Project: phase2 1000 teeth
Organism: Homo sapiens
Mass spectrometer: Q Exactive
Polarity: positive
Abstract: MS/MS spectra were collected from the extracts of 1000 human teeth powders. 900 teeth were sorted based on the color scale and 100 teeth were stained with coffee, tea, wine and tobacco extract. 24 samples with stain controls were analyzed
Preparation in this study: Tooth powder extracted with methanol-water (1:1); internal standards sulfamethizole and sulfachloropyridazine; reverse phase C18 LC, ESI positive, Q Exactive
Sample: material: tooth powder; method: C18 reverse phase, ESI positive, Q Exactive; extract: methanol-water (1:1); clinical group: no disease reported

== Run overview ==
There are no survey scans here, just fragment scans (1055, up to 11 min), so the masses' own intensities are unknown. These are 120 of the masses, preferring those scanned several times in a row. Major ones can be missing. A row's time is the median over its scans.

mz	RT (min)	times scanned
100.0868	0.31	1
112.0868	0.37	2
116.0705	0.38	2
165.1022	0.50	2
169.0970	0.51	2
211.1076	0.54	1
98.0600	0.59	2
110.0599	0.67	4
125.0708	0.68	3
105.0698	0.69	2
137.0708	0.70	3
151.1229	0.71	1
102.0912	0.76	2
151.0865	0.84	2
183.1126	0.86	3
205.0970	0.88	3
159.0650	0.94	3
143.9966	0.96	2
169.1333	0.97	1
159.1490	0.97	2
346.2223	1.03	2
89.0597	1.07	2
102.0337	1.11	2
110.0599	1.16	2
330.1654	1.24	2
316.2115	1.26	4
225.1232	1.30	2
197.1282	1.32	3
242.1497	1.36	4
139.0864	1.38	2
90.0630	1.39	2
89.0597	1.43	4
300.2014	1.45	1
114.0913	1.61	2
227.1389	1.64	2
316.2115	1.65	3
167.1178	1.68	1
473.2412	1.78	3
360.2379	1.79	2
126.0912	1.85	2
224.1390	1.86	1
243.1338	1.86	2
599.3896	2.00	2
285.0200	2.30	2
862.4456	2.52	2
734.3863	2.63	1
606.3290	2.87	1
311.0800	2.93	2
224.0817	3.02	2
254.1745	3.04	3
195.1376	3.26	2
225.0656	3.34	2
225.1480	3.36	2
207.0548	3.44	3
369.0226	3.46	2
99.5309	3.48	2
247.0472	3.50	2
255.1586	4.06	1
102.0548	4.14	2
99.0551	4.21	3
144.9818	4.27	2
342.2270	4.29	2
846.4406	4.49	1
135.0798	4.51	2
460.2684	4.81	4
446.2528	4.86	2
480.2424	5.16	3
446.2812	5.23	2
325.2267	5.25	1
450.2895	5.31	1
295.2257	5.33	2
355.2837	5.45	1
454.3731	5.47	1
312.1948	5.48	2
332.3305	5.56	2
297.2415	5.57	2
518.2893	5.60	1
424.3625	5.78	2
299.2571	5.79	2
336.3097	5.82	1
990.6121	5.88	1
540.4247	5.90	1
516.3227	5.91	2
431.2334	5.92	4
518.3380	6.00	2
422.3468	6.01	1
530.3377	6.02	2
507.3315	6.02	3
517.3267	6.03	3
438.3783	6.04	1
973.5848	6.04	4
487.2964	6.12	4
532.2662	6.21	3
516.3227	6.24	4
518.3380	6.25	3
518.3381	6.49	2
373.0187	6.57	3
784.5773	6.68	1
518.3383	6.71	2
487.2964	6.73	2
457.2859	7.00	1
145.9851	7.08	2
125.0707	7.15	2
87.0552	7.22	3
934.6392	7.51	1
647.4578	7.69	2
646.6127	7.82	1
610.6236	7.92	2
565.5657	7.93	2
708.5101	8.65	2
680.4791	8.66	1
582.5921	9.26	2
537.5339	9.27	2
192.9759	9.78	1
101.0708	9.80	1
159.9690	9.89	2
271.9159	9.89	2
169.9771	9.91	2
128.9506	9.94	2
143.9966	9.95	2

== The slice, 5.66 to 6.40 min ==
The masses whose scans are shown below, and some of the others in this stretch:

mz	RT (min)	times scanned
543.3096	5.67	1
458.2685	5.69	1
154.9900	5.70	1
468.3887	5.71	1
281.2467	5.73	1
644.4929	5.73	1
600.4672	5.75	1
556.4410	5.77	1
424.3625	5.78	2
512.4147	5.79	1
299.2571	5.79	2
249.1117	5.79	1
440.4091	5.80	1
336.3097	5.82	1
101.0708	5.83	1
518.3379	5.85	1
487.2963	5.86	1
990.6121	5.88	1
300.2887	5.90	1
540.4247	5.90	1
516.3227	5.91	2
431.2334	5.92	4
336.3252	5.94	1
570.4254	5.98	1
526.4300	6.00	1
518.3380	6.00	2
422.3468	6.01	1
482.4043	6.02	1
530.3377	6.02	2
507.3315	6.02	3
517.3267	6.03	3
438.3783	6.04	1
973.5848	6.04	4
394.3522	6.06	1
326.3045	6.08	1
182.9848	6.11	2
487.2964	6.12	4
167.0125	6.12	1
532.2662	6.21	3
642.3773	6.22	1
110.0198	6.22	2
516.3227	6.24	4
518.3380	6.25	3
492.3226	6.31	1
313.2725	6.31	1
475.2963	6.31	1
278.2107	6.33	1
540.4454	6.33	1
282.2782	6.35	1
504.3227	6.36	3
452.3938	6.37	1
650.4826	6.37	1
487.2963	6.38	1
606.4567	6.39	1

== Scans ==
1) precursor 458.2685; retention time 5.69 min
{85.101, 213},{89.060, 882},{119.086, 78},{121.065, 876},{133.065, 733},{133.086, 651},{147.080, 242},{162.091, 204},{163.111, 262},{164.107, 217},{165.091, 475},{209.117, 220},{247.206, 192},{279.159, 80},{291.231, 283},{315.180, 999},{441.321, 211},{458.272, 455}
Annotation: Low-mass fragments fit 164.107 C10H14NO+, 119.086 C9H11+, 89.060 C4H9O2+, 85.101 C6H13+. Candidate ion formulas, none certain: C22H40N3O5S+, score 0.09.

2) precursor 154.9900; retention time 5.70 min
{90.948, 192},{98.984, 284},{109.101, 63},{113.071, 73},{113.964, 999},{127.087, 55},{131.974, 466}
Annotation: Reads as inorganic or metal-containing ion. (p = 0.80)

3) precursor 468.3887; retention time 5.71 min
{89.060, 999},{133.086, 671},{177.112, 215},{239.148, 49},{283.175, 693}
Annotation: Ion C24H54NO7+, likely [M+NH4]+ of C24H50O7; structure open. (p = 0.84). Likely class: Organooxygen compounds.
Peak formulas, by exact mass:
239.148 = C10H23O6+
283.175 = C12H27O7+
Chance of each structure for C24H50O7 [M+NH4]+:
38% Hexaethylene glycol monododecyl ether, CCCCCCCCCCCCOCCOCCOCCOCCOCCOCCO
5% CCCCCCCCCCC(C)OCCOCCOCCOCCOCCOCCO (in silico)
57% none of these

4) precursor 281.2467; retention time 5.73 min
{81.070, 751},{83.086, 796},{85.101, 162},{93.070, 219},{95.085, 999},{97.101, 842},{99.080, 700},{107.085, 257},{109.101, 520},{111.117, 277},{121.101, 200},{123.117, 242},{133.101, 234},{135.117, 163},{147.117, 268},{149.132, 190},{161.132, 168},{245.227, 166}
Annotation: The ion is C18H33O2+. (p = 1.00). Likely class: Fatty Acyls.
Peak formulas, by exact mass:
81.070 = C6H9+
83.086 = C6H11+
85.101 = C6H13+
93.070 = C7H9+
95.085 = C7H11+
97.101 = C7H13+
99.080 = C6H11O+
107.085 = C8H11+
109.101 = C8H13+
111.117 = C8H15+
121.101 = C9H13+
123.117 = C9H15+
133.101 = C10H13+
135.117 = C10H15+
147.117 = C11H15+
149.132 = C11H17+
245.227 = C18H29+

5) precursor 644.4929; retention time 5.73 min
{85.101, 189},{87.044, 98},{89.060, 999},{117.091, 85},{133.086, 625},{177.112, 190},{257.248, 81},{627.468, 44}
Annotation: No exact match. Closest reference: Polidocanol, CCCCCCCCCCCCOCCOCCOCCOCCOCCOCCOCCOCCOCCO ([M+NH4]+ 600.4681), shifted by +44.0262 (+C2H4O). Formula C32H66O11, [M+NH4]+. Treat the relationship as a lead only.
Peak formulas, by exact mass:
85.101 = C6H13+
87.044 = C4H7O2+
89.060 = C4H9O2+
117.091 = C6H13O2+
133.086 = C6H13O3+
177.112 = C8H17O4+
257.248 = C16H33O2+
627.468 = C32H67O11+

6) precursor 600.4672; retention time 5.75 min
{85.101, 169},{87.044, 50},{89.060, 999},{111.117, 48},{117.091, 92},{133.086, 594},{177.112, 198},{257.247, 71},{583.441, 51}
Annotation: Tentatively CCCCCCCCCCOCC(C)OCC(C)OCCOCCOCCOCCOCCOCCOCCO or a related isomer (C30H62O10, [M+NH4]+). (p = 0.50). Likely class: Organooxygen compounds.
Peak formulas, by exact mass:
85.101 = C6H13+
87.044 = C4H7O2+
89.060 = C4H9O2+
111.117 = C8H15+
117.091 = C6H13O2+
133.086 = C6H13O3+
177.112 = C8H17O4+
257.247 = C16H33O2+
583.441 = C30H63O10+

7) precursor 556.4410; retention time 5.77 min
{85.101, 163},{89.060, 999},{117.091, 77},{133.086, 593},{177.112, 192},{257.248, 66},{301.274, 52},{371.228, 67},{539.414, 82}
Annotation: Tentatively Octaethylene glycol monododecyl ether, CCCCCCCCCCCCOCCOCCOCCOCCOCCOCCOCCOCCO or a related isomer (C28H58O9, [M+NH4]+). (p = 0.58). Likely class: Organooxygen compounds.
Peak formulas, by exact mass:
85.101 = C6H13+
89.060 = C4H9O2+
117.091 = C6H13O2+
133.086 = C6H13O3+
177.112 = C8H17O4+
257.248 = C16H33O2+
301.274 = C18H37O3+
371.228 = C16H35O9+
539.414 = C28H59O9+

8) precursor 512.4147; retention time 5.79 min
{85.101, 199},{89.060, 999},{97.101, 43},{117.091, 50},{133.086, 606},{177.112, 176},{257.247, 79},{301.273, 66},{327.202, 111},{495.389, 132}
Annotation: Likely Dodecylheptaglycol, CCCCCCCCCCCCOCCOCCOCCOCCOCCOCCOCCO or a close isomer (C26H54O8, [M+NH4]+). (p = 0.70).
Peak formulas, by exact mass:
85.101 = C6H13+
89.060 = C4H9O2+
97.101 = C7H13+
117.091 = C6H13O2+
133.086 = C6H13O3+
177.112 = C8H17O4+
257.247 = C16H33O2+
327.202 = C14H31O8+
495.389 = C26H55O8+

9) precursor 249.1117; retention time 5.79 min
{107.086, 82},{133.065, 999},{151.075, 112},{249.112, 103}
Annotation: Ion C14H17O4+, likely [M+H]+ of C14H16O4; structure open. (p = 0.74).
Peak formulas, by exact mass:
107.086 = C8H11+
133.065 = C9H9O+
151.075 = C9H11O2+
249.112 = precursor

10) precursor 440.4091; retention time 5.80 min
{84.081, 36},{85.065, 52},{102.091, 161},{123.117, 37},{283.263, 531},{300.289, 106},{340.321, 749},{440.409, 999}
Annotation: Ion C27H54NO3+, likely [M+H]+ of C27H53NO3; structure open. (p = 0.98). Likely class: Fatty Acyls.
Peak formulas, by exact mass:
84.081 = C5H10N+
85.065 = C5H9O+
102.091 = C5H12NO+
123.117 = C9H15+
283.263 = C18H35O2+
300.289 = C18H38NO2+
340.321 = C21H42NO2+
440.409 = precursor
Chance of each structure for C27H53NO3 [M+H]+:
20% CCCCCCCCCCCCCCCC(=O)OCCN1C(C)(C)CC(O)CC1(C)C (in silico)
80% none of these

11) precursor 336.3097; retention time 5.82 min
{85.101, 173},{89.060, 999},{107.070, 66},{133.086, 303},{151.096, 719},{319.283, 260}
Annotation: Likely Triethylene Glycol Monododecyl Ether, CCCCCCCCCCCCOCCOCCOCCO or a close isomer (C18H38O4, [M+NH4]+). (p = 0.72). Likely class: Organooxygen compounds.
Peak formulas, by exact mass:
85.101 = C6H13+
107.070 = C4H11O3+
151.096 = C6H15O4+
319.283 = C18H39O4+

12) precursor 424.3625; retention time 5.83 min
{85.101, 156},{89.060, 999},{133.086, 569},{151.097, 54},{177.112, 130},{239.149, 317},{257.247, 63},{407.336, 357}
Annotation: Likely Laureth-5, CCCCCCCCCCCCOCCOCCOCCOCCOCCO or a close isomer (C22H46O6, [M+NH4]+). (p = 0.82). Likely class: Organooxygen compounds.
Peak formulas, by exact mass:
85.101 = C6H13+
151.097 = C6H15O4+
239.149 = C10H23O6+
407.336 = C22H47O6+

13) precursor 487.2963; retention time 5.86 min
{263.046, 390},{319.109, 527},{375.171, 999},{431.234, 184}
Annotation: Tentatively CC(C)(C)c1cc2c(c(C(C)(C)C)c1)OP(=O)(O)Oc1c(cc(C(C)(C)C)cc1C(C)(C)C)C2 (C29H43O4P, [M+H]+). (p = 0.54).
Peak formulas, by exact mass:
263.046 = C13H12O4P+
319.109 = C17H20O4P+
375.171 = C21H28O4P+
431.234 = C25H36O4P+
Chance of each structure for C29H43O4P [M+H]+:
54% CC(C)(C)c1cc2c(c(C(C)(C)C)c1)OP(=O)(O)Oc1c(cc(C(C)(C)C)cc1C(C)(C)C)C2
4% CC(C)(C)c1ccc2c(C(C)(C)C)c1Cc1c(C(C)(C)C)ccc(c1C(C)(C)C)OP(=O)(O)O2
4% COP1(=O)Oc2c(cc(C(C)(C)C)cc2C(C)(C)C)-c2cc(C(C)(C)C)cc(C(C)(C)C)c2O1
4% CC(C)(C)c1cc2c(c(C(C)(C)C)c1)Cc1c(cc(C(C)(C)C)cc1C(C)(C)C)OP(=O)(O)O2
34% none of these

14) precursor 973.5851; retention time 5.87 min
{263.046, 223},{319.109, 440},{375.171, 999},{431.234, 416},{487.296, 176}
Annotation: Ion formula probably C58H87O8P2+. (p = 0.83).
Peak formulas, by exact mass:
263.046 = C13H12O4P+
319.109 = C17H20O4P+
375.171 = C21H28O4P+

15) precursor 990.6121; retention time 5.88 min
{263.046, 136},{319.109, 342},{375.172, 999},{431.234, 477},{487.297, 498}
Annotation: Appears at about the same time as scan 13, and the two masses fit one molecule, C29H43O4P, as [M+H]+ there and [2M+NH4]+ here. That would make the ion C58H90NO8P2+.
Peak formulas, by exact mass:
263.046 = C13H12O4P+
319.109 = C17H20O4P+
375.172 = C21H28O4P+

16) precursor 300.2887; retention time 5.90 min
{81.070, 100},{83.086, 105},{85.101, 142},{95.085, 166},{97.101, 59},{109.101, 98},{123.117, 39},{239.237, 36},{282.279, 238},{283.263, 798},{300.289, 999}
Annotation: Likely Palmitoylethanolamide, CCCCCCCCCCCCCCCC(=O)NCCO or a close isomer (C18H37NO2, [M+H]+). (p = 0.76).
Peak formulas, by exact mass:
81.070 = C6H9+
83.086 = C6H11+
85.101 = C6H13+
95.085 = C7H11+
97.101 = C7H13+
109.101 = C8H13+
123.117 = C9H15+
239.237 = C16H31O+
282.279 = C18H36NO+
283.263 = C18H35O2+
300.289 = precursor

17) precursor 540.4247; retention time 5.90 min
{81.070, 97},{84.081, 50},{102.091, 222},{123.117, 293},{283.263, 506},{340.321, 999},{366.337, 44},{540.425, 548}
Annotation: The ion is C31H58NO6+. (p = 0.99).
Peak formulas, by exact mass:
81.070 = C6H9+
84.081 = C5H10N+
102.091 = C5H12NO+
123.117 = C9H15+
283.263 = C18H35O2+
340.321 = C21H42NO2+
366.337 = C23H44NO2+
540.425 = precursor

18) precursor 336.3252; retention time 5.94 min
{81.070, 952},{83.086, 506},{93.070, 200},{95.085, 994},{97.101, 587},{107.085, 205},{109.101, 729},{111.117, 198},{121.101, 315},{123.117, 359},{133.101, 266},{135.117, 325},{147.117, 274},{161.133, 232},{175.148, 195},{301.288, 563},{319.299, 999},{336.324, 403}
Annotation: Ion C22H42NO+, likely [M+H]+ of C22H41NO; structure open. (p = 0.95).
Peak formulas, by exact mass:
81.070 = C6H9+
83.086 = C6H11+
93.070 = C7H9+
95.085 = C7H11+
97.101 = C7H13+
107.085 = C8H11+
109.101 = C8H13+
111.117 = C8H15+
121.101 = C9H13+
123.117 = C9H15+
133.101 = C10H13+
135.117 = C10H15+
147.117 = C11H15+
161.133 = C12H17+
175.148 = C13H19+
301.288 = C22H37+
319.299 = C22H39O+
336.324 = precursor

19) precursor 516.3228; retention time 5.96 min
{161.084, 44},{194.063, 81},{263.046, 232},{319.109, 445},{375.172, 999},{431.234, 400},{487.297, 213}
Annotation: Ion formula probably C32H42N3O3+. This scan alone may not settle the call. (p = 0.68).
Peak formulas, by exact mass:
319.109 = C19H15N2O3+
375.172 = C23H23N2O3+
431.234 = C27H31N2O3+
487.297 = C31H39N2O3+

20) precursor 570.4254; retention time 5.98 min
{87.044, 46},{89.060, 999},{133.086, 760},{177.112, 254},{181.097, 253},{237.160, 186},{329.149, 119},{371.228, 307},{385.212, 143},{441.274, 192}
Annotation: [M+NH4]+ of C34H52N2O4: Antioxidant 1024, CC(C)(C)c1cc(CCC(=O)NNC(=O)CCc2cc(C(C)(C)C)c(O)c(C(C)(C)C)c2)cc(C(C)(C)C)c1O. (p = 0.92).
Peak formulas, by exact mass:
87.044 = C4H7O2+
181.097 = C9H13N2O2+
237.160 = C13H21N2O2+
329.149 = C18H21N2O4+
385.212 = C22H29N2O4+
441.274 = C26H37N2O4+
Chance of each structure for C34H52N2O4 [M+NH4]+:
92% Antioxidant 1024, CC(C)(C)c1cc(CCC(=O)NNC(=O)CCc2cc(C(C)(C)C)c(O)c(C(C)(C)C)c2)cc(C(C)(C)C)c1O
8% none of these

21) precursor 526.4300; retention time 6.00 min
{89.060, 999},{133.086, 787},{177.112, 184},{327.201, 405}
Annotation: Ion C27H60NO8+, likely [M+NH4]+ of C27H56O8; structure open. (p = 0.99). Likely class: Organooxygen compounds.
Peak formulas, by exact mass:
327.201 = C14H31O8+
Chance of each structure for C27H56O8 [M+NH4]+:
19% CCCCCCCCCCCCCOCCOCCOCCOCCOCCOCCOCCO
10% CCCCCCCCCCCC(C)OCCOCCOCCOCCOCCOCCOCCO (in silico)
71% none of these

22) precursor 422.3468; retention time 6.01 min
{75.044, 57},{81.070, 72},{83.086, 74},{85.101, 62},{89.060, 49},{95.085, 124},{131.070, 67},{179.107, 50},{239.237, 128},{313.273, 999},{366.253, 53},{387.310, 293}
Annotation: Ion C22H48NO6+, likely [M+NH4]+ of C22H44O6; structure open. (p = 0.98).
Peak formulas, by exact mass:
75.044 = C3H7O2+
81.070 = C6H9+
83.086 = C6H11+
85.101 = C6H13+
95.085 = C7H11+
131.070 = C6H11O3+
179.107 = C11H15O2+
313.273 = C19H37O3+
387.310 = C22H43O5+
Chance of each structure for C22H44O6 [M+NH4]+:
44% [3-(2,3-dihydroxypropoxy)-2-hydroxypropyl] hexadecanoate, CCCCCCCCCCCCCCCC(=O)OCC(O)COCC(O)CO
5% CC(C)CCCCCCCCCCCCC(=O)OCC(O)COCC(O)CO
4% [2-(2,3-dihydroxypropoxy)-3-hydroxypropyl] hexadecanoate, CCCCCCCCCCCCCCCC(=O)OCC(CO)OCC(O)CO
3% CCCCCCCCCCCCCCCC(=O)OC(CO)COCC(O)CO (in silico)
44% none of these

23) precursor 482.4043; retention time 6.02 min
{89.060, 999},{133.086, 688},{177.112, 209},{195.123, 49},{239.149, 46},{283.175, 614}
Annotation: Ion C25H56NO7+, likely [M+NH4]+ of C25H52O7; structure open. (p = 0.89). Likely class: Organooxygen compounds.
Peak formulas, by exact mass:
195.123 = C8H19O5+
239.149 = C10H23O6+
283.175 = C12H27O7+
Chance of each structure for C25H52O7 [M+NH4]+:
27% CCCCCCCCCCCCCOCCOCCOCCOCCOCCOCCO
8% CCCCCCCCCCCC(C)OCCOCCOCCOCCOCCOCCO (in silico)
65% none of these

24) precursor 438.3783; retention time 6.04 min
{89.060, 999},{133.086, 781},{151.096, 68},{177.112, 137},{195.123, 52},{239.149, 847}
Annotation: Ion C23H52NO6+, likely [M+NH4]+ of C23H48O6; structure open. (p = 0.89). Likely class: Organooxygen compounds.
Peak formulas, by exact mass:
151.096 = C6H15O4+
195.123 = C8H19O5+
239.149 = C10H23O6+
Chance of each structure for C23H48O6 [M+NH4]+:
20% 2-[2-[2-[2-(2-tridecoxyethoxy)ethoxy]ethoxy]ethoxy]ethanol, CCCCCCCCCCCCCOCCOCCOCCOCCOCCO
11% CCCCCCCCCCCC(C)OCCOCCOCCOCCOCCO (in silico)
69% none of these

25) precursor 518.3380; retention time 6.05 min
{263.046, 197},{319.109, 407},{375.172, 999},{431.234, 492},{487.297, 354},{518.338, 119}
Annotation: Losses from the precursor: CH5N to 487.297. Candidate ion formulas, none certain: C30H49NO4P+, score 0.37.

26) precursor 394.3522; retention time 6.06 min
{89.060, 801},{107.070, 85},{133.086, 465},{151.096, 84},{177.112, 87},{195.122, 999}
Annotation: Ion C21H48NO5+, likely [M+NH4]+ of C21H44O5; structure open. (p = 0.98). Likely class: Organooxygen compounds.
Peak formulas, by exact mass:
107.070 = C4H11O3+
151.096 = C6H15O4+
195.122 = C8H19O5+
Chance of each structure for C21H44O5 [M+NH4]+:
13% 2-[2-[2-(2-tridecoxyethoxy)ethoxy]ethoxy]ethanol, CCCCCCCCCCCCCOCCOCCOCCOCCO
6% 2-[2-[2-(2-tridecan-7-yloxyethoxy)ethoxy]ethoxy]ethanol, CCCCCCC(CCCCCC)OCCOCCOCCOCCO
4% CCCCCCCCCCCC(C)OCCOCCOCCOCCO (in silico)
77% none of these

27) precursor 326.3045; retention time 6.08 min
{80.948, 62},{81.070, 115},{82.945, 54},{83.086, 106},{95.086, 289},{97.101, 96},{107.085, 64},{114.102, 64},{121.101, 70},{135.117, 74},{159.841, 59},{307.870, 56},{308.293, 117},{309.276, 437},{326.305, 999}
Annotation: The ion is C20H40NO2+. (p = 1.00). Likely class: Organonitrogen compounds.
Peak formulas, by exact mass:
81.070 = C6H9+
83.086 = C6H11+
95.086 = C7H11+
97.101 = C7H13+
107.085 = C8H11+
121.101 = C9H13+
135.117 = C10H15+
308.293 = C20H38NO+
326.305 = precursor

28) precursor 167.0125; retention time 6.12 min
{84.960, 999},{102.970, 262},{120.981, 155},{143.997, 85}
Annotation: Reads as inorganic or metal-containing ion. (p = 0.80)

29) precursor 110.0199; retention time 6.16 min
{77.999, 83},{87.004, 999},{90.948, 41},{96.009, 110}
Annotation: Reads as inorganic or metal-containing ion. (p = 0.92)

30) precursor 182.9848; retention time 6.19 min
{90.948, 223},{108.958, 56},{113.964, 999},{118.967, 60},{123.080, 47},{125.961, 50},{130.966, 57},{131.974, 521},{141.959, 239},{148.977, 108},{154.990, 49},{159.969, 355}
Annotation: Reads as inorganic or metal-containing ion. (p = 0.80)

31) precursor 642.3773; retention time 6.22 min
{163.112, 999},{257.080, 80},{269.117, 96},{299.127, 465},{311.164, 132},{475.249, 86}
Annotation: Low-mass fragments fit 163.112 C11H15O+. Candidate ion formulas, none certain: C40H52NO6+, score 0.33.

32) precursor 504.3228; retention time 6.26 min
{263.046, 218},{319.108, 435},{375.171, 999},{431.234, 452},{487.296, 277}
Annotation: Tentatively CC(C)(C)c1cc2c(c(C(C)(C)C)c1)OP(=O)(O)Oc1c(cc(C(C)(C)C)cc1C(C)(C)C)C2 (C29H43O4P, [M+NH4]+). (p = 0.63).
Peak formulas, by exact mass:
263.046 = C13H12O4P+
319.108 = C17H20O4P+
375.171 = C21H28O4P+
431.234 = C25H36O4P+
487.296 = C29H44O4P+
Chance of each structure for C29H43O4P [M+NH4]+:
63% CC(C)(C)c1cc2c(c(C(C)(C)C)c1)OP(=O)(O)Oc1c(cc(C(C)(C)C)cc1C(C)(C)C)C2
37% none of these

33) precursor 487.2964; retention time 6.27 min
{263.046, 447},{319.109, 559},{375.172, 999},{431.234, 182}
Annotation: Tentatively CC(C)(C)c1cc2c(c(C(C)(C)C)c1)OP(=O)(O)Oc1c(cc(C(C)(C)C)cc1C(C)(C)C)C2 (C29H43O4P, [M+H]+). (p = 0.54). Likely class: Organic phosphoric acids and derivatives.
Peak formulas, by exact mass:
263.046 = C13H12O4P+
319.109 = C17H20O4P+
375.172 = C21H28O4P+
431.234 = C25H36O4P+
Chance of each structure for C29H43O4P [M+H]+:
54% CC(C)(C)c1cc2c(c(C(C)(C)C)c1)OP(=O)(O)Oc1c(cc(C(C)(C)C)cc1C(C)(C)C)C2
4% CC(C)(C)c1ccc2c(C(C)(C)C)c1Cc1c(C(C)(C)C)ccc(c1C(C)(C)C)OP(=O)(O)O2
4% COP1(=O)Oc2c(cc(C(C)(C)C)cc2C(C)(C)C)-c2cc(C(C)(C)C)cc(C(C)(C)C)c2O1
4% CC(C)(C)c1cc2c(c(C(C)(C)C)c1)Cc1c(cc(C(C)(C)C)cc1C(C)(C)C)OP(=O)(O)O2
34% none of these

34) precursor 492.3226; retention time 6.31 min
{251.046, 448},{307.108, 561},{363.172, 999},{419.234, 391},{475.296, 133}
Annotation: Tentatively bis(2,4-ditert-butylphenyl) hydrogen phosphate, CC(C)(C)c1ccc(OP(=O)(O)Oc2ccc(C(C)(C)C)cc2C(C)(C)C)c(C(C)(C)C)c1 (C28H43O4P, [M+NH4]+). (p = 0.64). Likely class: Organic phosphoric acids and derivatives.
Peak formulas, by exact mass:
251.046 = C12H12O4P+
307.108 = C16H20O4P+
363.172 = C20H28O4P+
419.234 = C24H36O4P+
475.296 = C28H44O4P+
Chance of each structure for C28H43O4P [M+NH4]+:
64% bis(2,4-ditert-butylphenyl) hydrogen phosphate, CC(C)(C)c1ccc(OP(=O)(O)Oc2ccc(C(C)(C)C)cc2C(C)(C)C)c(C(C)(C)C)c1
4% bis(2,6-ditert-butylphenyl) hydrogen phosphate, CC(C)(C)c1cccc(C(C)(C)C)c1OP(=O)(O)Oc1c(C(C)(C)C)cccc1C(C)(C)C
3% bis(3,5-ditert-butylphenyl) hydrogen phosphate, CC(C)(C)c1cc(OP(=O)(O)Oc2cc(C(C)(C)C)cc(C(C)(C)C)c2)cc(C(C)(C)C)c1
29% none of these

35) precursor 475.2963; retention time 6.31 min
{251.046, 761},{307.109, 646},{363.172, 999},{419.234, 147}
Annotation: Appears at about the same time as scan 34, and the two masses fit one molecule, C28H43O4P, as [M+NH4]+ there and [M+H]+ here. Tentatively bis(2,4-ditert-butylphenyl) hydrogen phosphate, CC(C)(C)c1ccc(OP(=O)(O)Oc2ccc(C(C)(C)C)cc2C(C)(C)C)c(C(C)(C)C)c1 (C28H43O4P, [M+H]+). (p = 0.51). Likely class: Organic phosphoric acids and derivatives.
Peak formulas, by exact mass:
251.046 = C12H12O4P+
307.109 = C16H20O4P+
363.172 = C20H28O4P+
419.234 = C24H36O4P+
Chance of each structure for C28H43O4P [M+H]+:
51% bis(2,4-ditert-butylphenyl) hydrogen phosphate, CC(C)(C)c1ccc(OP(=O)(O)Oc2ccc(C(C)(C)C)cc2C(C)(C)C)c(C(C)(C)C)c1
49% none of these

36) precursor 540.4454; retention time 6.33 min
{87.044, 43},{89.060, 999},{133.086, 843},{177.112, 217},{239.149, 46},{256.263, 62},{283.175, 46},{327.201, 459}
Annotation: Tentatively CCCCCCCCCCCCCCOCCOCCOCCOCCOCCOCCOCCO or a related isomer (C28H58O8, [M+NH4]+). (p = 0.60).
Peak formulas, by exact mass:
87.044 = C4H7O2+
239.149 = C10H23O6+
256.263 = C16H34NO+
283.175 = C12H27O7+
327.201 = C14H31O8+

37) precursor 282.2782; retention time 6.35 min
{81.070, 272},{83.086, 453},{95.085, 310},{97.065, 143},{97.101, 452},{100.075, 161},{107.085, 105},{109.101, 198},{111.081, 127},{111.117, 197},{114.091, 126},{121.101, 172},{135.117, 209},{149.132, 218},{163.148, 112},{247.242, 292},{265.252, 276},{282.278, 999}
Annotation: A weak lead: FA 18:1 amide, C18H35NO, [M+H]+. (p = 0.52).
Peak formulas, by exact mass:
81.070 = C6H9+
83.086 = C6H11+
95.085 = C7H11+
97.065 = C6H9O+
97.101 = C7H13+
100.075 = C5H10NO+
107.085 = C8H11+
109.101 = C8H13+
111.081 = C7H11O+
111.117 = C8H15+
114.091 = C6H12NO+
121.101 = C9H13+
135.117 = C10H15+
149.132 = C11H17+
247.242 = C18H31+
265.252 = C18H33O+
282.278 = precursor

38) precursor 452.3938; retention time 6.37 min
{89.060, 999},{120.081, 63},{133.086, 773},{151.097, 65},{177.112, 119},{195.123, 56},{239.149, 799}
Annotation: Likely CCCCCCCCCCCCCCOCCOCCOCCOCCOCCO or a close isomer (C24H50O6, [M+NH4]+). (p = 0.75). Likely class: Organooxygen compounds.
Peak formulas, by exact mass:
151.097 = C6H15O4+
195.123 = C8H19O5+
239.149 = C10H23O6+

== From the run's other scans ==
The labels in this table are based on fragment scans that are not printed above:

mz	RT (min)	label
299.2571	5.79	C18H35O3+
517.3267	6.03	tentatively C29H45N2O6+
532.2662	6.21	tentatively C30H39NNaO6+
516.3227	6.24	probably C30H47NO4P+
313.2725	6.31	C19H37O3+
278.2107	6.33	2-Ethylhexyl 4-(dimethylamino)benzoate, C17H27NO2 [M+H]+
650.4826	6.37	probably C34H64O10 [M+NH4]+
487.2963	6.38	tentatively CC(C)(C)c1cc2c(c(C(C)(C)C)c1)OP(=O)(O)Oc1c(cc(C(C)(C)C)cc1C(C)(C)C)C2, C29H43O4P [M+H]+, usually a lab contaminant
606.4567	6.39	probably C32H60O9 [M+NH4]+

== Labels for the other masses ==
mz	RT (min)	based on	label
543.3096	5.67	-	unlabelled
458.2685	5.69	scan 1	unlabelled
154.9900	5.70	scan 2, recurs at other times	probably an inorganic or metal-containing ion (perhaps background, or a peak's tail)
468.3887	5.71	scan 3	probably C24H50O7 [M+NH4]+, in a PEG-type series, so probably a contaminant
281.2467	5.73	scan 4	C18H33O2+
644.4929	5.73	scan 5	probably C32H66O11 [M+NH4]+, in a PEG-type series, so probably a contaminant
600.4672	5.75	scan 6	tentatively CCCCCCCCCCOCC(C)OCC(C)OCCOCCOCCOCCOCCOCCOCCO or an isomer, C30H62O10 [M+NH4]+, usually a lab contaminant
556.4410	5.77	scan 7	tentatively Octaethylene glycol monododecyl ether or an isomer, C28H58O9 [M+NH4]+, usually a lab contaminant
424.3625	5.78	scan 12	likely Laureth-5 or an isomer, C22H46O6 [M+NH4]+, usually a lab contaminant
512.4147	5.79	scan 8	likely Dodecylheptaglycol or an isomer, C26H54O8 [M+NH4]+, usually a lab contaminant
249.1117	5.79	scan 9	probably C14H16O4 [M+H]+
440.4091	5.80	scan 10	probably C27H53NO3 [M+H]+
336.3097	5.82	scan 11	likely Triethylene Glycol Monododecyl Ether or an isomer, C18H38O4 [M+NH4]+, usually a lab contaminant
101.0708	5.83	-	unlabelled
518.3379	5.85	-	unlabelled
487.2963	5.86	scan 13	tentatively CC(C)(C)c1cc2c(c(C(C)(C)C)c1)OP(=O)(O)Oc1c(cc(C(C)(C)C)cc1C(C)(C)C)C2, C29H43O4P [M+H]+, usually a lab contaminant
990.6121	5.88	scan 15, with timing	probably [2M+NH4]+ of the molecule that gives 487.2963 (C29H43O4P), usually a lab contaminant
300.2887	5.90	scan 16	likely Palmitoylethanolamide or an isomer, C18H37NO2 [M+H]+
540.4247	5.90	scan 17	C31H58NO6+
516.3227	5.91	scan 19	tentatively C32H42N3O3+
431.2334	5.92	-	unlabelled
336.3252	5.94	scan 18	probably C22H41NO [M+H]+
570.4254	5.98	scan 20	Antioxidant 1024, C34H52N2O4 [M+NH4]+, usually a lab contaminant
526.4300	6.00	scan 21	probably C27H56O8 [M+NH4]+
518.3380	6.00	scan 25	unlabelled
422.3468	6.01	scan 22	probably C22H44O6 [M+NH4]+
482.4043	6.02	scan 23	probably C25H52O7 [M+NH4]+
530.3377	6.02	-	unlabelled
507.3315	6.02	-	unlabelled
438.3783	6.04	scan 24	probably C23H48O6 [M+NH4]+
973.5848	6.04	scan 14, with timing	probably [2M+H]+ of the molecule that gives 487.2964 (C29H43O4P), usually a lab contaminant
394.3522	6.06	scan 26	probably C21H44O5 [M+NH4]+
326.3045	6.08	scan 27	C20H40NO2+
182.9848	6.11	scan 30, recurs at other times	probably an inorganic or metal-containing ion (perhaps background, or a peak's tail)
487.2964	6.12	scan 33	tentatively CC(C)(C)c1cc2c(c(C(C)(C)C)c1)OP(=O)(O)Oc1c(cc(C(C)(C)C)cc1C(C)(C)C)C2, C29H43O4P [M+H]+, usually a lab contaminant
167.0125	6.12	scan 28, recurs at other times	probably an inorganic or metal-containing ion (perhaps background, or a peak's tail)
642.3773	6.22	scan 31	unlabelled
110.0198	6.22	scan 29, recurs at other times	probably an inorganic or metal-containing ion (perhaps background, or a peak's tail)
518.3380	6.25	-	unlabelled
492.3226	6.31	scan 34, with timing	probably [M+NH4]+ of the molecule that gives 475.2963 (C28H43O4P), usually a lab contaminant
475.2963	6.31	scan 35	tentatively bis(2,4-ditert-butylphenyl) hydrogen phosphate, C28H43O4P [M+H]+, usually a lab contaminant
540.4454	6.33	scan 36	tentatively CCCCCCCCCCCCCCOCCOCCOCCOCCOCCOCCOCCO or an isomer, C28H58O8 [M+NH4]+, usually a lab contaminant
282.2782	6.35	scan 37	tentatively FA 18:1 amide, C18H35NO [M+H]+, usually a lab contaminant
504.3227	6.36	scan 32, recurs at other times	tentatively CC(C)(C)c1cc2c(c(C(C)(C)C)c1)OP(=O)(O)Oc1c(cc(C(C)(C)C)cc1C(C)(C)C)C2, C29H43O4P [M+NH4]+, usually a lab contaminant (perhaps background, or a peak's tail)
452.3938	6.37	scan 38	likely CCCCCCCCCCCCCCOCCOCCOCCOCCOCCO or an isomer, C24H50O6 [M+NH4]+, usually a lab contaminant

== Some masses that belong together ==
- At 5.86 min, 2 masses probably come from one molecule, tentatively CC(C)(C)c1cc2c(c(C(C)(C)C)c1)OP(=O)(O)Oc1c(cc(C(C)(C)C)cc1C(C)(C)C)C2 (C29H43O4P), usually a lab contaminant: 487.2963 [M+H]+ and 990.6121 [2M+NH4]+.
- At 6.12 min, 2 masses probably come from one molecule, tentatively CC(C)(C)c1cc2c(c(C(C)(C)C)c1)OP(=O)(O)Oc1c(cc(C(C)(C)C)cc1C(C)(C)C)C2 (C29H43O4P), usually a lab contaminant: 487.2964 [M+H]+ and 973.5848 [2M+H]+.
- At 6.31 min, 2 masses probably come from one molecule, tentatively bis(2,4-ditert-butylphenyl) hydrogen phosphate (C28H43O4P), usually a lab contaminant: 475.2963 [M+H]+ and 492.3226 [M+NH4]+.